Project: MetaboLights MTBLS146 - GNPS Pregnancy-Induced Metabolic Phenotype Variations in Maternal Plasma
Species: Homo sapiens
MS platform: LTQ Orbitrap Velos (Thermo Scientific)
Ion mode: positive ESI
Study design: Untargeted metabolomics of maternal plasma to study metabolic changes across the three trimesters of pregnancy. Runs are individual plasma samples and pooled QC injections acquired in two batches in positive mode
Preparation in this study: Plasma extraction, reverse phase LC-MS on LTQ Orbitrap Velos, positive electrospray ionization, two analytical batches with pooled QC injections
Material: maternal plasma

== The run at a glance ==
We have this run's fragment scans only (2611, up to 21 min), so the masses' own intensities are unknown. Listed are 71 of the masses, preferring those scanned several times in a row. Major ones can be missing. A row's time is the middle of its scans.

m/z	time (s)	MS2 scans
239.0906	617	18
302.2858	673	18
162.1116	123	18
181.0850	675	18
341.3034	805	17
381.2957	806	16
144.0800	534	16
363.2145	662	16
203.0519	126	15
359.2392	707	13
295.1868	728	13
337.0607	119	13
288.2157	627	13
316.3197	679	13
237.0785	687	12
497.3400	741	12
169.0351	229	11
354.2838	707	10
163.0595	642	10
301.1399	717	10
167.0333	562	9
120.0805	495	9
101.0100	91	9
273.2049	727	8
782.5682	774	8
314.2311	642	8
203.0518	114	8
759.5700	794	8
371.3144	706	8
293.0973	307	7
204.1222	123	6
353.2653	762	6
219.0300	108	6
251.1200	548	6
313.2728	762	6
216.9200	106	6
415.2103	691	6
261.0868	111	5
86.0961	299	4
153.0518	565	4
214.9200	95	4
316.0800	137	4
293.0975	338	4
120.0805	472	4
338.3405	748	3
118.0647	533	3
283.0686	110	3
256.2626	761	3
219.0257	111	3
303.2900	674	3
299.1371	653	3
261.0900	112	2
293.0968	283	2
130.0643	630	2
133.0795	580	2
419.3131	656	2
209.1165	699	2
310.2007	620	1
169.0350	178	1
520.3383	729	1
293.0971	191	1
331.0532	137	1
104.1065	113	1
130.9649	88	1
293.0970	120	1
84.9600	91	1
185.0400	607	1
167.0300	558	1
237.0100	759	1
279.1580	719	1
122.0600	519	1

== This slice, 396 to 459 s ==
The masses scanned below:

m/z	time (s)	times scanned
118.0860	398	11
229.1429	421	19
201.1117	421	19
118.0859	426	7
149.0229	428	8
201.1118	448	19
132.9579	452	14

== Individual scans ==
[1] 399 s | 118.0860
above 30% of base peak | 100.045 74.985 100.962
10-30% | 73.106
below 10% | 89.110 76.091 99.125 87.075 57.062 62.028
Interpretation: Ion formula probably C5H12NO2+. This scan alone may not settle the call. Much of the strong signal is not assigned to this ion.

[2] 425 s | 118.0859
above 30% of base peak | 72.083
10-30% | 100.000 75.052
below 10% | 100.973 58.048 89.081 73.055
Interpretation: Ion formula probably C5H12NO2+.

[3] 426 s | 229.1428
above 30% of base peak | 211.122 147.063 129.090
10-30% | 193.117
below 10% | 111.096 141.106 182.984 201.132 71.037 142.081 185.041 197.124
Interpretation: Ion formula C12H21O4+; adduct and structure open. This scan alone may not settle the call. Much of the strong signal is not assigned to this ion.

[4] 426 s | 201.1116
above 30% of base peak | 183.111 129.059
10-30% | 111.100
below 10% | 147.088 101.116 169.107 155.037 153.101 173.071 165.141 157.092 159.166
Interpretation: Ion formula probably C10H17O4+. This scan alone may not settle the call. Much of the strong signal is not assigned to this ion.

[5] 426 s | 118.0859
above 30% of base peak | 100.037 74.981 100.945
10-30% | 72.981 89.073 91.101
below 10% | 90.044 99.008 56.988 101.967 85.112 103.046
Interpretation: Ion formula probably C5H12NO2+. This scan alone may not settle the call. Much of the strong signal is not assigned to this ion.

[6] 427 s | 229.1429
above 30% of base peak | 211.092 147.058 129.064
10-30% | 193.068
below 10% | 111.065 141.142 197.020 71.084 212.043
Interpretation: Ion formula C12H21O4+; adduct and structure open. This scan alone may not settle the call. Much of the strong signal is not assigned to this ion.

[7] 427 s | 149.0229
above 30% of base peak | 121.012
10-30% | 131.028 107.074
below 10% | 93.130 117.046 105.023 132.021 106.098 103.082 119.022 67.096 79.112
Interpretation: Ion formula probably C8H5O3+. This scan alone may not settle the call. Much of the strong signal is not assigned to this ion.

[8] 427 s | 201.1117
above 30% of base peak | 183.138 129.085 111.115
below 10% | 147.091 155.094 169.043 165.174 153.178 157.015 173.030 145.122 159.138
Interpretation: Ion formula probably C10H17O4+. This scan alone may not settle the call. Much of the strong signal is not assigned to this ion.

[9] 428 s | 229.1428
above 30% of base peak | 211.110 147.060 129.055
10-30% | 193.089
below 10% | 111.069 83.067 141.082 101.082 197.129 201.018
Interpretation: Ion formula probably C12H21O4+. This scan alone may not settle the call. Much of the strong signal is not assigned to this ion.

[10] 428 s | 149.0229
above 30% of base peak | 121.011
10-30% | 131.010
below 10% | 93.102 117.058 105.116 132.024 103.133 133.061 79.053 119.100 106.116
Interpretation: Ion formula probably C8H5O3+. This scan alone may not settle the call. Much of the strong signal is not assigned to this ion.

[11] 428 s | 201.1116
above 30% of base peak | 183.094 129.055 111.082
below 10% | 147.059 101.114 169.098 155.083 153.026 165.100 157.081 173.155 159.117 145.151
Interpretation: Ion formula probably C10H17O4+. This scan alone may not settle the call. (p = 0.77).
Fragment ions:
m/z 111.082 C7H11O+
m/z 129.055 C6H9O3+

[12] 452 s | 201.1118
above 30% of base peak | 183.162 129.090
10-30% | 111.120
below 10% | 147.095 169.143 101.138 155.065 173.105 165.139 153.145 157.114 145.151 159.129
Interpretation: Ion formula probably C10H17O4+. This scan alone may not settle the call. Much of the strong signal is not assigned to this ion.

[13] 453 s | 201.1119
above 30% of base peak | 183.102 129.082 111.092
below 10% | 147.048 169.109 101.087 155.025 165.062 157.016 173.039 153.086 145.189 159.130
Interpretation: Ion formula probably C10H17O4+. This scan alone may not settle the call. Much of the strong signal is not assigned to this ion.

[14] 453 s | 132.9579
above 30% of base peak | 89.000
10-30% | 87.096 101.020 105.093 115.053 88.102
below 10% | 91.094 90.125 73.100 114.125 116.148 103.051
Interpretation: Likely inorganic or metal-containing ion. This scan alone may not settle the call. (p = 0.72)

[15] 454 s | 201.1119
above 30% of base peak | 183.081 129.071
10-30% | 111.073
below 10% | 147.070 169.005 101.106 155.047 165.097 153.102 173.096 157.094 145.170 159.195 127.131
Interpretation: Ion formula probably C10H17O4+. This scan alone may not settle the call. Much of the strong signal is not assigned to this ion.

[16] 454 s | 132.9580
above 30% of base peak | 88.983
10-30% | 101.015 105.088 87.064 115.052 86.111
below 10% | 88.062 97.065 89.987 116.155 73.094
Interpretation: Likely inorganic or metal-containing ion. This scan alone may not settle the call. (p = 0.67)

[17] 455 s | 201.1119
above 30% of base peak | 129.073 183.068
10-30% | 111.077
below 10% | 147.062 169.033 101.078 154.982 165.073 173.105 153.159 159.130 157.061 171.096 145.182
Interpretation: Ion formula probably C10H17O4+. This scan alone may not settle the call. Much of the strong signal is not assigned to this ion.

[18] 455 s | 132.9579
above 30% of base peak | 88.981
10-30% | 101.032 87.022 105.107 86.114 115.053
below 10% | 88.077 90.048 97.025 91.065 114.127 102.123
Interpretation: Likely inorganic or metal-containing ion. This scan alone may not settle the call. (p = 0.65)

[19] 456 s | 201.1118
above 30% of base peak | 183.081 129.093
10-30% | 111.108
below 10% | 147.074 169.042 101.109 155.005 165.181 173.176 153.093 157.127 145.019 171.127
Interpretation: Ion formula probably C10H17O4+. This scan alone may not settle the call. Much of the strong signal is not assigned to this ion.

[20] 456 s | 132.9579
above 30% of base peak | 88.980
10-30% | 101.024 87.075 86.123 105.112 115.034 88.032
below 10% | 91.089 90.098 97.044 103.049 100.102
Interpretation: Likely inorganic or metal-containing ion. This scan alone may not settle the call. (p = 0.74)

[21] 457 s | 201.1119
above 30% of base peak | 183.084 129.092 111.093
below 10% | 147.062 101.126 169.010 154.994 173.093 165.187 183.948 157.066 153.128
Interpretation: Ion formula probably C10H17O4+. This scan alone may not settle the call. Much of the strong signal is not assigned to this ion.

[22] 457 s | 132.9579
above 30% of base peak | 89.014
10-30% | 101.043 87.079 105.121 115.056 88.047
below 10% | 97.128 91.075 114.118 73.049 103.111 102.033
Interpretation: Likely inorganic or metal-containing ion. This scan alone may not settle the call. (p = 0.66)

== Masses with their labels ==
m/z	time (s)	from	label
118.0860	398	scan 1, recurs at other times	tentatively C5H12NO2+ (the spectrum may be mixed) (perhaps background, or a peak's tail)
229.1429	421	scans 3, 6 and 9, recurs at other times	probably C12H21O4+ (the spectrum may be mixed) (perhaps background, or a peak's tail)
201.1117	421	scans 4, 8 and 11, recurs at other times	tentatively C10H17O4+ (the spectrum may be mixed) (perhaps background, or a peak's tail)
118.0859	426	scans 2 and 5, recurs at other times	tentatively C5H12NO2+ (perhaps background, or a peak's tail)
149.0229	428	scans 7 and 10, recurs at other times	tentatively C8H5O3+ (the spectrum may be mixed) (perhaps background, or a peak's tail)
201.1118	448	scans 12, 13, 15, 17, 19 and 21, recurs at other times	tentatively C10H17O4+ (the spectrum may be mixed) (perhaps background, or a peak's tail)
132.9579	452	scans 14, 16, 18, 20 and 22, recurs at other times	probably an inorganic or metal-containing ion (perhaps background, or a peak's tail)